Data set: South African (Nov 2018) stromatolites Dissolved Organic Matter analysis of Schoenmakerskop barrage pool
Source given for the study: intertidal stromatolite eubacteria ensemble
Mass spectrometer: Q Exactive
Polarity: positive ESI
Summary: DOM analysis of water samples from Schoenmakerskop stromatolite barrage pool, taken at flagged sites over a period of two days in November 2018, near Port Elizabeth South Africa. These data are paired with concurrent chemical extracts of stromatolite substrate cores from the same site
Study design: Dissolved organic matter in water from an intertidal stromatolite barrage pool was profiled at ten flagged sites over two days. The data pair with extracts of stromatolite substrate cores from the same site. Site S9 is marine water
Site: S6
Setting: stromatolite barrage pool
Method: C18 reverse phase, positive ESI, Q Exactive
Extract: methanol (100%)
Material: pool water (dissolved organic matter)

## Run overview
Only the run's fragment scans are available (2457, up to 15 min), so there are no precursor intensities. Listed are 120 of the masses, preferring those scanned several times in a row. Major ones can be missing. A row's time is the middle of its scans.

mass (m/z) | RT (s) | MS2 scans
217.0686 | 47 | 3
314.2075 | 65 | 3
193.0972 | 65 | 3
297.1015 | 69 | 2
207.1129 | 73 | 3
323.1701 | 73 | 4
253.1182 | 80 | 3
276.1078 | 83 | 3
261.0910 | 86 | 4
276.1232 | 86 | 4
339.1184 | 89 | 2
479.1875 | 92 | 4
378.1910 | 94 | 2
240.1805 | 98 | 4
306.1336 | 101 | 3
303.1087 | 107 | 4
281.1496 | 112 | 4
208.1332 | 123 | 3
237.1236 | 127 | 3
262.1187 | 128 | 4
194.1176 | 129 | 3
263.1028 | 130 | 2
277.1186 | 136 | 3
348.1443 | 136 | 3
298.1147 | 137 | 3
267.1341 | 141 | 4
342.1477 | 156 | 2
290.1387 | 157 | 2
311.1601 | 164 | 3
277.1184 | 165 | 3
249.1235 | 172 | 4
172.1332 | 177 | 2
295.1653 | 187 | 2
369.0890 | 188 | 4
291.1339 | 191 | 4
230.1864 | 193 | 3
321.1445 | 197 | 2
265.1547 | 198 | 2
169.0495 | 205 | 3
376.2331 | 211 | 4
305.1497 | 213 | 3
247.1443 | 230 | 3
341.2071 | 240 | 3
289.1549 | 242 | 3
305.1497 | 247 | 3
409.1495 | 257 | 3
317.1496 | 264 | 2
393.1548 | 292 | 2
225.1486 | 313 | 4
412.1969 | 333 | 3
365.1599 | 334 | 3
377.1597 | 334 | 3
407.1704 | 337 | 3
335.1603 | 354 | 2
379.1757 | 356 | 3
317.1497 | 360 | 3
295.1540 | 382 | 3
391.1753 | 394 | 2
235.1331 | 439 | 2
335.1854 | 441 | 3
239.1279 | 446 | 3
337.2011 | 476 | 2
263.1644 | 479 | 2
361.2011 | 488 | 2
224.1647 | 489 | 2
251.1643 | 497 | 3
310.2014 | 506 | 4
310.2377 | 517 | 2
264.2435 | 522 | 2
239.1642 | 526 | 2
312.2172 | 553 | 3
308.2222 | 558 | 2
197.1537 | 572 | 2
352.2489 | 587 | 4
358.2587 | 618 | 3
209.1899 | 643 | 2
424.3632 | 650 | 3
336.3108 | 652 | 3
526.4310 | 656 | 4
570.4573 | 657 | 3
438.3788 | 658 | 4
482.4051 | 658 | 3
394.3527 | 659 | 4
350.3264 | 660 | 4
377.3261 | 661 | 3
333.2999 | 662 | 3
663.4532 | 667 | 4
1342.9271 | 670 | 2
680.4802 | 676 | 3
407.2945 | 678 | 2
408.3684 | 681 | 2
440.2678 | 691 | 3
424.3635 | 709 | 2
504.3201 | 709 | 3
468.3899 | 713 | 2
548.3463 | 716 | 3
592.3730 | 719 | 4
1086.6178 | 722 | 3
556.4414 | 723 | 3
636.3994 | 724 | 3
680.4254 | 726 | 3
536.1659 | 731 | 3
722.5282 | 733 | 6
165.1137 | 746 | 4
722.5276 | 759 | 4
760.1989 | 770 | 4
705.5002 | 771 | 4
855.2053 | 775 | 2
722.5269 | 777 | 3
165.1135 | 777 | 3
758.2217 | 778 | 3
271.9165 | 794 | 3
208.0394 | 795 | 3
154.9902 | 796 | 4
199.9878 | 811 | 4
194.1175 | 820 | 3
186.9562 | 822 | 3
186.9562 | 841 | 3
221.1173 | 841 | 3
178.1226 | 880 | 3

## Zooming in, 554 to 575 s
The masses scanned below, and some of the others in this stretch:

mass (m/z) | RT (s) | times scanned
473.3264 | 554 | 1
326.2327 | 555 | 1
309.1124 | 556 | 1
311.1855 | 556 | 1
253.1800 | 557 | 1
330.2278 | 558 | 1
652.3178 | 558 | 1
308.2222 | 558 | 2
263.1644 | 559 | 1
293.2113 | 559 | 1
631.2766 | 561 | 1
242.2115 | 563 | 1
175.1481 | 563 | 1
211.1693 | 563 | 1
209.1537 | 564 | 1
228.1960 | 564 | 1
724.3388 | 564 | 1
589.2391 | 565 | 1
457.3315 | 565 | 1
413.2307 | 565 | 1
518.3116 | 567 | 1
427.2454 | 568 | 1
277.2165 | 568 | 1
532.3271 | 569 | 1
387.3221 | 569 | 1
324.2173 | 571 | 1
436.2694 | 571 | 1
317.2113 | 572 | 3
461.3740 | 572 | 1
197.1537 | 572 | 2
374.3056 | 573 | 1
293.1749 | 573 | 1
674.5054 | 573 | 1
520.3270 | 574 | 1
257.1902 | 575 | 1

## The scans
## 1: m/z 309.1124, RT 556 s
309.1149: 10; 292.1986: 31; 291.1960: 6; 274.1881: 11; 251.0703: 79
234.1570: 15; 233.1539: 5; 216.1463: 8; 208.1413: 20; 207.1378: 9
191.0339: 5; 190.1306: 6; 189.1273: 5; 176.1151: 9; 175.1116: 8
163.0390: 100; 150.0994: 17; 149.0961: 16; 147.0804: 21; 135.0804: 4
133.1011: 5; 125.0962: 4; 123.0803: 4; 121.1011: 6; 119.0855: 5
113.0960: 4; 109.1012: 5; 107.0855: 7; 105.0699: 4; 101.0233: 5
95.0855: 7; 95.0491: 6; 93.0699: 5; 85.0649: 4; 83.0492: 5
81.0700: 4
C19H17O4+; most likely C19H16O4 as [M+H]+. No structure assigned.
Fragment ions:
  309.1149 = precursor
  251.0703 = C16H11O3+ loss of C3H6O
  191.0339 = C10H7O4+ loss of C9H10
  163.0390 = C9H7O3+ loss of C10H10O
  147.0804 = C10H11O+ loss of C9H6O3
  119.0855 = C9H11+ loss of C10H6O4
  107.0855 = C8H11+
  101.0233 = C4H5O3+
  95.0855 = C7H11+
  95.0491 = C6H7O+
  93.0699 = C7H9+
  85.0649 = C5H9O+
  83.0492 = C5H7O+
  81.0700 = C6H9+

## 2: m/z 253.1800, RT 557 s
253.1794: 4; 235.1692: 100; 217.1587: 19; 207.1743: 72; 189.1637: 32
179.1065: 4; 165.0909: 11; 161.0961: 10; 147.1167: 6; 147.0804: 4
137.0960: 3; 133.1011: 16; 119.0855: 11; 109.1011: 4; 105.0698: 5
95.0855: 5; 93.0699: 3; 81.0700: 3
C15H25O3+; most likely C15H24O3 as [M+H]+. No structure assigned.
Fragment ions:
  253.1794 = precursor
  235.1692 = C15H23O2+ loss of H2O
  217.1587 = C15H21O+ loss of 2 H2O
  207.1743 = C14H23O+ loss of CH2O2
  189.1637 = C14H21+ loss of CH2O2 + H2O
  179.1065 = C11H15O2+ loss of C4H10O
  165.0909 = C10H13O2+ loss of C5H12O
  147.1167 = C11H15+ loss of C4H10O3
  133.1011 = C10H13+ loss of C5H12O3
  119.0855 = C9H11+ loss of C6H14O3
  109.1011 = C8H13+ loss of C7H12O3
  105.0698 = C8H9+ loss of C7H16O3
  95.0855 = C7H11+ loss of C8H14O3

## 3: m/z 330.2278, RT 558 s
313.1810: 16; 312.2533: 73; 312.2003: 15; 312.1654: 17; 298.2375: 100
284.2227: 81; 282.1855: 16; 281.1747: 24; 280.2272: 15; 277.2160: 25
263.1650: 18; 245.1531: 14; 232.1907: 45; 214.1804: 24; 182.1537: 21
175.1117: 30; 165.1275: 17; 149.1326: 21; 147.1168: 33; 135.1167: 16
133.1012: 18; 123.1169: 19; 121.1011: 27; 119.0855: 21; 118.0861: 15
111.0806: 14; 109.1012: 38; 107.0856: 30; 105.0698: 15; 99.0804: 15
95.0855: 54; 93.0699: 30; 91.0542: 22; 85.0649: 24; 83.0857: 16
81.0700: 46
Tentative composition C17H32NO5+.
Fragment ions:
  284.2227 = C16H30NO3+ loss of CH2O2
  281.1747 = C16H25O4+
  263.1650 = C16H23O3+
  245.1531 = C16H21O2+
  232.1907 = C12H26NO3+ loss of C5H6O2
  214.1804 = C12H24NO2+ loss of C5H8O3
  182.1537 = C11H20NO+ loss of C6H12O4
  175.1117 = C12H15O+
  165.1275 = C11H17O+ loss of C6H15NO4
  149.1326 = C11H17+ loss of C6H15NO5
  147.1168 = C11H15+
  135.1167 = C10H15+ loss of C7H17NO5
  133.1012 = C10H13+
  123.1169 = C9H15+
  119.0855 = C9H11+
  118.0861 = C5H12NO2+
  111.0806 = C7H11O+
  109.1012 = C8H13+
  107.0856 = C8H11+
  105.0698 = C8H9+
  99.0804 = C6H11O+
  95.0855 = C7H11+
  93.0699 = C7H9+
  91.0542 = C7H7+
  85.0649 = C5H9O+
  83.0857 = C6H11+
  81.0700 = C6H9+

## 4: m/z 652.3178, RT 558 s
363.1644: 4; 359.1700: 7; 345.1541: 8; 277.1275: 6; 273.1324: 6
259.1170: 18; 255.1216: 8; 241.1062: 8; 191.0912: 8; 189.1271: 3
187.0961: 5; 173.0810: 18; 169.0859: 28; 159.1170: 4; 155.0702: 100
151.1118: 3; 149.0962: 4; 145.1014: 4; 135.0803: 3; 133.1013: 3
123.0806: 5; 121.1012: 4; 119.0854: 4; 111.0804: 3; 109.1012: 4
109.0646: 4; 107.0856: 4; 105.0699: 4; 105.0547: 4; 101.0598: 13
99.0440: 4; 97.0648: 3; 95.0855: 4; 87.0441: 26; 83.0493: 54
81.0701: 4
C29H50NO15+; most likely C29H46O15 as [M+NH4]+. No structure assigned.
Fragment ions:
  359.1700 = C17H27O8+
  345.1541 = C16H25O8+
  277.1275 = C12H21O7+
  273.1324 = C13H21O6+
  259.1170 = C12H19O6+
  255.1216 = C13H19O5+
  241.1062 = C12H17O5+
  191.0912 = C8H15O5+
  187.0961 = C9H15O4+
  173.0810 = C8H13O4+
  169.0859 = C9H13O3+
  155.0702 = C8H11O3+
  149.0962 = C10H13O+
  119.0854 = C9H11+
  109.1012 = C8H13+
  107.0856 = C8H11+
  105.0547 = C4H9O3+
  101.0598 = C5H9O2+
  95.0855 = C7H11+
  87.0441 = C4H7O2+
  83.0493 = C5H7O+
  81.0701 = C6H9+

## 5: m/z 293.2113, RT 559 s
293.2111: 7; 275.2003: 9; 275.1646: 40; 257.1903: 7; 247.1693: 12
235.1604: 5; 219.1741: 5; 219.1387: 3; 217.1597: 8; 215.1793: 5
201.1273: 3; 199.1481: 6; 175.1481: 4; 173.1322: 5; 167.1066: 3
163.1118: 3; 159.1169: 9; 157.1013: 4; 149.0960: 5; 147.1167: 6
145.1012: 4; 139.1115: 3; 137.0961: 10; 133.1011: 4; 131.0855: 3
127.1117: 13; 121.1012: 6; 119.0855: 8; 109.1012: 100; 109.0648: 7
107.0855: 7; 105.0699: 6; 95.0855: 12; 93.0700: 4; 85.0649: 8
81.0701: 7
Ion formula C18H29O3+; adduct and structure open.
Fragment ions:
  293.2111 = precursor
  275.2003 = C18H27O2+ loss of H2O
  257.1903 = C18H25O+ loss of 2 H2O
  247.1693 = C16H23O2+ loss of C2H6O
  219.1741 = C15H23O+ loss of C3H6O2
  215.1793 = C16H23+ loss of C2H6O3
  199.1481 = C15H19+
  173.1322 = C13H17+ loss of C5H12O3
  159.1169 = C12H15+ loss of C6H14O3
  157.1013 = C12H13+
  149.0960 = C10H13O+ loss of C8H16O2
  147.1167 = C11H15+ loss of C7H14O3
  145.1012 = C11H13+ loss of C7H16O3
  137.0961 = C9H13O+ loss of C9H16O2
  133.1011 = C10H13+ loss of C8H16O3
  127.1117 = C8H15O+ loss of C10H14O2
  119.0855 = C9H11+ loss of C9H18O3
  109.1012 = C8H13+ loss of C10H16O3
  109.0648 = C7H9O+ loss of C11H20O2
  107.0855 = C8H11+ loss of C10H18O3
  105.0699 = C8H9+ loss of C10H20O3
  95.0855 = C7H11+ loss of C11H18O3
  85.0649 = C5H9O+
  81.0701 = C6H9+

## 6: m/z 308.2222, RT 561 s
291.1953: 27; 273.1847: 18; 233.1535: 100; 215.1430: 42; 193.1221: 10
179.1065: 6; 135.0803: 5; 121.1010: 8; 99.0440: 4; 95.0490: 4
Ion formula C18H30NO3+; adduct and structure open.
Fragment ions:
  291.1953 = C18H27O3+ loss of NH3
  273.1847 = C18H25O2+ loss of H2O + NH3
  233.1535 = C15H21O2+ loss of C3H9NO
  215.1430 = C15H19O+
  193.1221 = C12H17O2+ loss of C6H13NO
  179.1065 = C11H15O2+ loss of C7H15NO
  99.0440 = C5H7O2+
  95.0490 = C6H7O+

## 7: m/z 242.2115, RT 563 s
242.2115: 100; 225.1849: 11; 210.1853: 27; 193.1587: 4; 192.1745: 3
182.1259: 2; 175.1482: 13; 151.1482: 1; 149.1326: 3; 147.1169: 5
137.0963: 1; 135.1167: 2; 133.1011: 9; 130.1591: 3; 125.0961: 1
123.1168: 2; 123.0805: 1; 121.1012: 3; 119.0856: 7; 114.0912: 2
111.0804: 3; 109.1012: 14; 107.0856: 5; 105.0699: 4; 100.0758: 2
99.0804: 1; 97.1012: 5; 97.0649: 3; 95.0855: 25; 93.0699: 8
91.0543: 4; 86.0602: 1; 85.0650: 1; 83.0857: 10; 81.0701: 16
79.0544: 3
Ion formula C14H28NO2+; adduct and structure open.
Fragment ions:
  242.2115 = precursor
  225.1849 = C14H25O2+ loss of NH3
  210.1853 = C13H24NO+ loss of CH4O
  193.1587 = C13H21O+
  192.1745 = C13H22N+
  175.1482 = C13H19+
  151.1482 = C11H19+ loss of C3H9NO2
  149.1326 = C11H17+
  147.1169 = C11H15+
  133.1011 = C10H13+
  130.1591 = C8H20N+ loss of C6H8O2
  125.0961 = C8H13O+ loss of C6H15NO
  123.1168 = C9H15+ loss of C5H13NO2
  119.0856 = C9H11+
  114.0912 = C6H12NO+ loss of C8H16O
  111.0804 = C7H11O+ loss of C7H17NO
  109.1012 = C8H13+ loss of C6H15NO2
  107.0856 = C8H11+
  105.0699 = C8H9+
  100.0758 = C5H10NO+ loss of C9H18O
  99.0804 = C6H11O+ loss of C8H17NO
  97.1012 = C7H13+ loss of C7H15NO2
  97.0649 = C6H9O+ loss of C8H19NO
  95.0855 = C7H11+ loss of C7H17NO2
  93.0699 = C7H9+
  91.0543 = C7H7+
  86.0602 = C4H8NO+ loss of C10H20O
  85.0650 = C5H9O+ loss of C9H19NO
  83.0857 = C6H11+ loss of C8H17NO2
  81.0701 = C6H9+ loss of C8H19NO2
  79.0544 = C6H7+

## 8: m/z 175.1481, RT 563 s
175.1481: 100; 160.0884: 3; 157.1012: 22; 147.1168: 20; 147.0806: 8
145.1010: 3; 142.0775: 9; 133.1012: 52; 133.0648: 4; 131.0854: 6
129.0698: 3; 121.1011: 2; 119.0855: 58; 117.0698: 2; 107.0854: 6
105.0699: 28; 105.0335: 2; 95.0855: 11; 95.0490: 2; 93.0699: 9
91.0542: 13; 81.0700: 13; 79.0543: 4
Ion formula C13H19+; adduct and structure open.
Fragment ions:
  175.1481 = precursor
  147.1168 = C11H15+ loss of C2H4
  145.1010 = C11H13+ loss of C2H6
  133.1012 = C10H13+ loss of C3H6
  131.0854 = C10H11+ loss of C3H8
  119.0855 = C9H11+ loss of C4H8
  107.0854 = C8H11+ loss of C5H8
  105.0699 = C8H9+ loss of C5H10
  95.0855 = C7H11+ loss of C6H8
  93.0699 = C7H9+ loss of C6H10
  91.0542 = C7H7+ loss of C6H12
  81.0700 = C6H9+ loss of C7H10
  79.0543 = C6H7+ loss of C7H12

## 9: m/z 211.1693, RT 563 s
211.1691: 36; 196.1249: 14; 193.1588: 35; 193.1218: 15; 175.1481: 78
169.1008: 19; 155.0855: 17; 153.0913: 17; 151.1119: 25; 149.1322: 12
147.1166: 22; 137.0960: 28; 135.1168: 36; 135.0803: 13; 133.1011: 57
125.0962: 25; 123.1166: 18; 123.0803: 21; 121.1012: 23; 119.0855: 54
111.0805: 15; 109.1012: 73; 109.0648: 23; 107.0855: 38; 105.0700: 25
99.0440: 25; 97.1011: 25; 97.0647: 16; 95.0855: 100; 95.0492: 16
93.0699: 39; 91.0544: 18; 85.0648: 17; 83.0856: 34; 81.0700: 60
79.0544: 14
Ion formula C13H23O2+; adduct and structure open.
Fragment ions:
  211.1691 = precursor
  193.1588 = C13H21O+ loss of H2O
  175.1481 = C13H19+ loss of 2 H2O
  153.0913 = C9H13O2+ loss of C4H10
  151.1119 = C10H15O+ loss of C3H8O
  149.1322 = C11H17+ loss of C2H6O2
  147.1166 = C11H15+
  137.0960 = C9H13O+ loss of C4H10O
  135.1168 = C10H15+ loss of C3H8O2
  133.1011 = C10H13+
  125.0962 = C8H13O+ loss of C5H10O
  123.1166 = C9H15+ loss of C4H8O2
  111.0805 = C7H11O+ loss of C6H12O
  109.1012 = C8H13+ loss of C5H10O2
  109.0648 = C7H9O+ loss of C6H14O
  107.0855 = C8H11+ loss of C5H12O2
  105.0700 = C8H9+
  99.0440 = C5H7O2+ loss of C8H16
  97.1011 = C7H13+ loss of C6H10O2
  97.0647 = C6H9O+ loss of C7H14O
  95.0855 = C7H11+ loss of C6H12O2
  95.0492 = C6H7O+ loss of C7H16O
  93.0699 = C7H9+ loss of C6H14O2
  91.0544 = C7H7+
  85.0648 = C5H9O+ loss of C8H14O
  83.0856 = C6H11+ loss of C7H12O2
  81.0700 = C6H9+ loss of C7H14O2
  79.0544 = C6H7+ loss of C7H16O2

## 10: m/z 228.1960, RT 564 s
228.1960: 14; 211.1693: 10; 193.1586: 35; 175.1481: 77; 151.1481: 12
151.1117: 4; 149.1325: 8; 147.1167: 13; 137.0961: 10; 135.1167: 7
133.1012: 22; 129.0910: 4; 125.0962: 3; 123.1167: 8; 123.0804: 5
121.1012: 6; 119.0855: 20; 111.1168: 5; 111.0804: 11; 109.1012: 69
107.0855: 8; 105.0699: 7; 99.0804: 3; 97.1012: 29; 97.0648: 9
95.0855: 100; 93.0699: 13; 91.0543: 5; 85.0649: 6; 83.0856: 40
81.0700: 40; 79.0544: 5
Ion formula C13H26NO2+; adduct and structure open.
Fragment ions:
  228.1960 = precursor
  211.1693 = C13H23O2+ loss of NH3
  193.1586 = C13H21O+ loss of H2O + NH3
  175.1481 = C13H19+ loss of 2 H2O + NH3
  151.1481 = C11H19+ loss of C2H7NO2
  151.1117 = C10H15O+
  149.1325 = C11H17+
  147.1167 = C11H15+
  135.1167 = C10H15+
  133.1012 = C10H13+
  123.1167 = C9H15+ loss of C4H11NO2
  119.0855 = C9H11+
  111.1168 = C8H15+ loss of C5H11NO2
  111.0804 = C7H11O+ loss of C6H15NO
  109.1012 = C8H13+ loss of C5H13NO2
  107.0855 = C8H11+
  105.0699 = C8H9+
  97.1012 = C7H13+ loss of C6H13NO2
  97.0648 = C6H9O+ loss of C7H17NO
  95.0855 = C7H11+ loss of C6H15NO2
  93.0699 = C7H9+
  91.0543 = C7H7+
  85.0649 = C5H9O+ loss of C8H17NO
  83.0856 = C6H11+ loss of C7H15NO2
  81.0700 = C6H9+ loss of C7H17NO2
  79.0544 = C6H7+

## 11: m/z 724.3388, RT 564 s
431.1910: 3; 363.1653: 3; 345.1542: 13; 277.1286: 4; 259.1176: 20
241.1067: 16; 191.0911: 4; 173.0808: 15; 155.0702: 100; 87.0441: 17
C32H54NO17+; most likely C32H50O17 as [M+NH4]+. No structure assigned. Class: Carboxylic acids and derivatives.
Ranked candidates for C32H50O17 [M+NH4]+:
  CC(O)CC(=O)OC(C)CC(=O)OC(C)CC(=O)OC(C)CC(=O)OC(C)CC(=O)OC(C)CC(=O)OC(C)CC(=O)OC(C)CC(=O)O (in silico): 24%
  other: 76%
Fragment ions:
  345.1542 = C16H25O8+
  259.1176 = C12H19O6+
  241.1067 = C12H17O5+
  191.0911 = C8H15O5+
  173.0808 = C8H13O4+
  155.0702 = C8H11O3+
  87.0441 = C4H7O2+

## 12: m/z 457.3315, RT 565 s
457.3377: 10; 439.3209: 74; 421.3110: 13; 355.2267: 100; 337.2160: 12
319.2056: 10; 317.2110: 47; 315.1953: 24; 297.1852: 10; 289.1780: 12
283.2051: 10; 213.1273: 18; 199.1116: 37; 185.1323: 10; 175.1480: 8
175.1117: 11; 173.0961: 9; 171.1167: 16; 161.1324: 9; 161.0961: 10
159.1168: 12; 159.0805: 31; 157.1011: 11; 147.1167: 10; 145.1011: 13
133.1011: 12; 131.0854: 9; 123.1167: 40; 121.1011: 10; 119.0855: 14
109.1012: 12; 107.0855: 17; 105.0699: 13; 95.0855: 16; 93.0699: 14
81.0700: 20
Ion formula C29H45O4+; adduct and structure open.
Fragment ions:
  439.3209 = C29H43O3+ loss of H2O
  421.3110 = C29H41O2+ loss of 2 H2O
  355.2267 = C23H31O3+ loss of C6H14O
  317.2110 = C20H29O3+ loss of C9H16O
  315.1953 = C20H27O3+ loss of C9H18O
  297.1852 = C20H25O2+ loss of C9H20O2
  283.2051 = C20H27O+ loss of C9H18O3
  213.1273 = C15H17O+
  199.1116 = C14H15O+
  185.1323 = C14H17+
  175.1480 = C13H19+
  175.1117 = C12H15O+
  173.0961 = C12H13O+
  171.1167 = C13H15+
  161.1324 = C12H17+
  161.0961 = C11H13O+
  159.1168 = C12H15+
  159.0805 = C11H11O+
  157.1011 = C12H13+
  147.1167 = C11H15+
  145.1011 = C11H13+
  133.1011 = C10H13+
  131.0854 = C10H11+
  123.1167 = C9H15+
  119.0855 = C9H11+
  109.1012 = C8H13+
  107.0855 = C8H11+
  105.0699 = C8H9+
  95.0855 = C7H11+
  93.0699 = C7H9+
  81.0700 = C6H9+

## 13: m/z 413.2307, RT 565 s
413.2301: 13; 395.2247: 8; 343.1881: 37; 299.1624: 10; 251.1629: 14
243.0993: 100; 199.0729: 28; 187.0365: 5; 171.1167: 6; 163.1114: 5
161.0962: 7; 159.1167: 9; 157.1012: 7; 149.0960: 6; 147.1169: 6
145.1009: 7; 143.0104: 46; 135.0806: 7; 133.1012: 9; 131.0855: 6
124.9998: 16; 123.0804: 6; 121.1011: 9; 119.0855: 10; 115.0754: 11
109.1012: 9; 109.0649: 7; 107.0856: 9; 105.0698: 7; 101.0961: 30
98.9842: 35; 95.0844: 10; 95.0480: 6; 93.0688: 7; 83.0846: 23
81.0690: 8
C18H38O8P+; most likely C18H37O8P as [M+H]+. No structure assigned.
Fragment ions:
  413.2301 = precursor
  343.1881 = C14H32O7P+ loss of C4H6O
  299.1624 = C12H28O6P+ loss of C6H10O2
  243.0993 = C8H20O6P+ loss of C10H18O2
  199.0729 = C6H16O5P+
  187.0365 = C4H12O6P+
  171.1167 = C13H15+
  163.1114 = C11H15O+
  161.0962 = C11H13O+
  159.1167 = C12H15+
  157.1012 = C12H13+
  149.0960 = C10H13O+
  147.1169 = C11H15+
  145.1009 = C11H13+
  143.0104 = C2H8O5P+
  133.1012 = C10H13+
  131.0855 = C10H11+
  124.9998 = C2H6O4P+
  119.0855 = C9H11+
  115.0754 = C6H11O2+
  109.1012 = C8H13+
  109.0649 = C7H9O+
  107.0856 = C8H11+
  105.0698 = C8H9+
  101.0961 = C6H13O+
  98.9842 = H4O4P+
  83.0846 = C6H11+
  81.0690 = C6H9+

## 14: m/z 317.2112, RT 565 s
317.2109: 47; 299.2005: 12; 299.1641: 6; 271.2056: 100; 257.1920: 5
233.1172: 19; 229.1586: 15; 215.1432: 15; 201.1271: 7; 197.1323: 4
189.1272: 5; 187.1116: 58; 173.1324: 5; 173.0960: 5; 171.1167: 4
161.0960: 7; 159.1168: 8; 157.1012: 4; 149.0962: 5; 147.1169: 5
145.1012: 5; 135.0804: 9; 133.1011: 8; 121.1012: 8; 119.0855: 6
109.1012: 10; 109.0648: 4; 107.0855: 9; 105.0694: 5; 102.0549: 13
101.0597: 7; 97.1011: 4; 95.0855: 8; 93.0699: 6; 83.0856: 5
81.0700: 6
Ion formula C20H29O3+; adduct and structure open.
Fragment ions:
  317.2109 = precursor
  299.2005 = C20H27O2+ loss of H2O
  271.2056 = C19H27O+ loss of CH2O2
  233.1172 = C14H17O3+ loss of C6H12
  229.1586 = C16H21O+ loss of C4H8O2
  215.1432 = C15H19O+ loss of C5H10O2
  201.1271 = C14H17O+ loss of C6H12O2
  197.1323 = C15H17+ loss of C5H12O3
  189.1272 = C13H17O+ loss of C7H12O2
  187.1116 = C13H15O+ loss of C7H14O2
  173.1324 = C13H17+ loss of C7H12O3
  173.0960 = C12H13O+ loss of C8H16O2
  171.1167 = C13H15+ loss of C7H14O3
  161.0960 = C11H13O+ loss of C9H16O2
  159.1168 = C12H15+ loss of C8H14O3
  157.1012 = C12H13+ loss of C8H16O3
  149.0962 = C10H13O+ loss of C10H16O2
  147.1169 = C11H15+ loss of C9H14O3
  145.1012 = C11H13+ loss of C9H16O3
  133.1011 = C10H13+ loss of C10H16O3
  119.0855 = C9H11+ loss of C11H18O3
  109.1012 = C8H13+
  109.0648 = C7H9O+
  107.0855 = C8H11+
  105.0694 = C8H9+
  101.0597 = C5H9O2+
  97.1011 = C7H13+
  95.0855 = C7H11+
  93.0699 = C7H9+
  83.0856 = C6H11+
  81.0700 = C6H9+

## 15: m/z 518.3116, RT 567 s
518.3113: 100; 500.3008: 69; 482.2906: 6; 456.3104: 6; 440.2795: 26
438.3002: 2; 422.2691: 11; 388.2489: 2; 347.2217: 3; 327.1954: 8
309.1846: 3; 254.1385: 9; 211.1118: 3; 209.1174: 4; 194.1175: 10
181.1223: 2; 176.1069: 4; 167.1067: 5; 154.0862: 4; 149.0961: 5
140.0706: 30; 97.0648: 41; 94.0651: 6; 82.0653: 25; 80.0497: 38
Ion formula C29H44NO7+; adduct and structure open.
Fragment ions:
  518.3113 = precursor
  500.3008 = C29H42NO6+ loss of H2O
  482.2906 = C29H40NO5+ loss of 2 H2O
  456.3104 = C28H42NO4+ loss of CH2O3
  440.2795 = C27H38NO4+ loss of C2H6O3
  422.2691 = C27H36NO3+
  347.2217 = C21H31O4+ loss of C8H13NO3
  327.1954 = C21H27O3+ loss of C8H17NO4
  309.1846 = C21H25O2+
  254.1385 = C13H20NO4+
  211.1118 = C15H15O+
  209.1174 = C12H17O3+
  194.1175 = C11H16NO2+
  176.1069 = C11H14NO+
  167.1067 = C10H15O2+
  154.0862 = C8H12NO2+
  149.0961 = C10H13O+
  140.0706 = C7H10NO2+
  97.0648 = C6H9O+
  94.0651 = C6H8N+
  82.0653 = C5H8N+
  80.0497 = C5H6N+

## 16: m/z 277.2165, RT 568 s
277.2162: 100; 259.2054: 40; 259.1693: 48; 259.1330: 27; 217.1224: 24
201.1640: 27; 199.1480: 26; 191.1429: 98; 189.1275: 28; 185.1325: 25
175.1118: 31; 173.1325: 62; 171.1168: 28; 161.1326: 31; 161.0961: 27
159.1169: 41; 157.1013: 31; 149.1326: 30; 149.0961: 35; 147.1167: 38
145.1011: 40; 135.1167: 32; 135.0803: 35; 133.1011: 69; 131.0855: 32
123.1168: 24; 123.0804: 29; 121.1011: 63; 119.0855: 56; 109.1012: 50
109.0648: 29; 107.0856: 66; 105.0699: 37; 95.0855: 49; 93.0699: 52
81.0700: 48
Ion formula C18H29O2+; adduct and structure open.
Fragment ions:
  277.2162 = precursor
  259.2054 = C18H27O+ loss of H2O
  201.1640 = C15H21+ loss of C3H8O2
  199.1480 = C15H19+
  191.1429 = C13H19O+ loss of C5H10O
  189.1275 = C13H17O+ loss of C5H12O
  175.1118 = C12H15O+ loss of C6H14O
  173.1325 = C13H17+ loss of C5H12O2
  161.1326 = C12H17+ loss of C6H12O2
  161.0961 = C11H13O+ loss of C7H16O
  159.1169 = C12H15+ loss of C6H14O2
  149.1326 = C11H17+ loss of C7H12O2
  149.0961 = C10H13O+ loss of C8H16O
  147.1167 = C11H15+ loss of C7H14O2
  145.1011 = C11H13+ loss of C7H16O2
  135.1167 = C10H15+ loss of C8H14O2
  133.1011 = C10H13+ loss of C8H16O2
  131.0855 = C10H11+ loss of C8H18O2
  123.1168 = C9H15+ loss of C9H14O2
  119.0855 = C9H11+ loss of C9H18O2
  109.1012 = C8H13+ loss of C10H16O2
  109.0648 = C7H9O+ loss of C11H20O
  107.0856 = C8H11+ loss of C10H18O2
  105.0699 = C8H9+ loss of C10H20O2
  95.0855 = C7H11+ loss of C11H18O2
  93.0699 = C7H9+ loss of C11H20O2
  81.0700 = C6H9+ loss of C12H20O2

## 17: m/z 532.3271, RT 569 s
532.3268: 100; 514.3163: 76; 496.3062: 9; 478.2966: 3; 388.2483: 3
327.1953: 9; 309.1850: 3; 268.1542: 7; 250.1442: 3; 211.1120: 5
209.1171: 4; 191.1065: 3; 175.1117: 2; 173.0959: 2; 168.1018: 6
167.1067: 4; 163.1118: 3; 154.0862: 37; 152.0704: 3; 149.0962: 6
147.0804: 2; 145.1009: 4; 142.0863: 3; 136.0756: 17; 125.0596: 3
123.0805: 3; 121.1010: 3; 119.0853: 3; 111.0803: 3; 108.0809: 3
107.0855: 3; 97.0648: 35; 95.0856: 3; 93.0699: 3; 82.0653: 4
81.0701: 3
C30H46NO7+; most likely C30H45NO7 as [M+H]+. No structure assigned.
Fragment ions:
  532.3268 = precursor
  514.3163 = C30H44NO6+ loss of H2O
  496.3062 = C30H42NO5+ loss of 2 H2O
  388.2483 = C23H34NO4+ loss of C7H12O3
  327.1953 = C21H27O3+
  309.1850 = C21H25O2+
  268.1542 = C14H22NO4+
  211.1120 = C15H15O+
  209.1171 = C12H17O3+
  191.1065 = C12H15O2+
  168.1018 = C9H14NO2+
  167.1067 = C10H15O2+
  154.0862 = C8H12NO2+
  149.0962 = C10H13O+
  145.1009 = C11H13+
  142.0863 = C7H12NO2+
  136.0756 = C8H10NO+
  107.0855 = C8H11+
  97.0648 = C6H9O+
  95.0856 = C7H11+
  82.0653 = C5H8N+

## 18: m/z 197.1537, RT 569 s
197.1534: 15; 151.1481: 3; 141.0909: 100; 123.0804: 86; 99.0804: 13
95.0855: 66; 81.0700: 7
Ion formula C12H21O2+; adduct and structure open.
Fragment ions:
  197.1534 = precursor
  141.0909 = C8H13O2+ loss of C4H8
  99.0804 = C6H11O+ loss of C6H10O
  95.0855 = C7H11+ loss of C5H10O2
  81.0700 = C6H9+ loss of C6H12O2

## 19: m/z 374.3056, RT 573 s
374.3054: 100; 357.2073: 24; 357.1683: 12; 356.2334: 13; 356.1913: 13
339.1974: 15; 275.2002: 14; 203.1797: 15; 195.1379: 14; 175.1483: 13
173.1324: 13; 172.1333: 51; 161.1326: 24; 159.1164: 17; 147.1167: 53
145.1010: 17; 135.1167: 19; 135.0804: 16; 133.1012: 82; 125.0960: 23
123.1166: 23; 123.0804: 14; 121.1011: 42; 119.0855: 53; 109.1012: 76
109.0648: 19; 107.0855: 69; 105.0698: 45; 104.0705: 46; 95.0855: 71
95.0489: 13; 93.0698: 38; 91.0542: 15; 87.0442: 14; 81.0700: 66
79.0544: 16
Tentative composition C24H40NO2+.
Fragment ions:
  374.3054 = precursor
  275.2002 = C18H27O2+ loss of C6H13N
  203.1797 = C15H23+ loss of C9H17NO2
  195.1379 = C12H19O2+ loss of C12H21N
  175.1483 = C13H19+ loss of C11H21NO2
  173.1324 = C13H17+
  172.1333 = C9H18NO2+
  161.1326 = C12H17+
  159.1164 = C12H15+
  147.1167 = C11H15+
  145.1010 = C11H13+
  135.1167 = C10H15+
  133.1012 = C10H13+
  125.0960 = C8H13O+
  123.1166 = C9H15+
  119.0855 = C9H11+
  109.1012 = C8H13+
  109.0648 = C7H9O+
  107.0855 = C8H11+
  105.0698 = C8H9+
  104.0705 = C4H10NO2+
  95.0855 = C7H11+
  95.0489 = C6H7O+
  93.0698 = C7H9+
  91.0542 = C7H7+
  87.0442 = C4H7O2+
  81.0700 = C6H9+
  79.0544 = C6H7+

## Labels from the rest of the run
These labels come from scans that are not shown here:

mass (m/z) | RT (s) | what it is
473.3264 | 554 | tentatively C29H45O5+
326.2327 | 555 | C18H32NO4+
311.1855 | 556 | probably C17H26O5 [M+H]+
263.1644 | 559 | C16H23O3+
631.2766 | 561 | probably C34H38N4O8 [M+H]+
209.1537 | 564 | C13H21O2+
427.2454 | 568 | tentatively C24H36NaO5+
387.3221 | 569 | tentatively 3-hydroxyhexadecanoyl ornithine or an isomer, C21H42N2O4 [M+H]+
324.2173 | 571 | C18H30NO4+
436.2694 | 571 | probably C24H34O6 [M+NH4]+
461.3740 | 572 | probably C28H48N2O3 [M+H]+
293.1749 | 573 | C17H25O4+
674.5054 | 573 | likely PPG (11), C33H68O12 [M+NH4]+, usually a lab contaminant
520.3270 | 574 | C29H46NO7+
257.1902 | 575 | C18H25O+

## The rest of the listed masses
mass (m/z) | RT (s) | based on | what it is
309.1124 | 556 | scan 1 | probably C19H16O4 [M+H]+
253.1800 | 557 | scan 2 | probably C15H24O3 [M+H]+
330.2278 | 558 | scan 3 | tentatively C17H32NO5+
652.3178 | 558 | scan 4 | probably C29H46O15 [M+NH4]+
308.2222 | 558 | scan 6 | C18H30NO3+
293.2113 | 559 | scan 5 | C18H29O3+
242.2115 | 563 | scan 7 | C14H28NO2+
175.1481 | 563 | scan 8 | C13H19+
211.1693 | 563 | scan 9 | C13H23O2+
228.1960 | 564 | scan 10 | C13H26NO2+
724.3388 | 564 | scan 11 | probably C32H50O17 [M+NH4]+
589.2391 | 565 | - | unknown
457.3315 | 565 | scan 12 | C29H45O4+
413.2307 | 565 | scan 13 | probably C18H37O8P [M+H]+
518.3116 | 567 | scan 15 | C29H44NO7+
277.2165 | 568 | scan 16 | C18H29O2+
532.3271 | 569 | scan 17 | probably C30H45NO7 [M+H]+
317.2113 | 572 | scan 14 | C20H29O3+
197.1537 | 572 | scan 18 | C12H21O2+
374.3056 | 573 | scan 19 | tentatively C24H40NO2+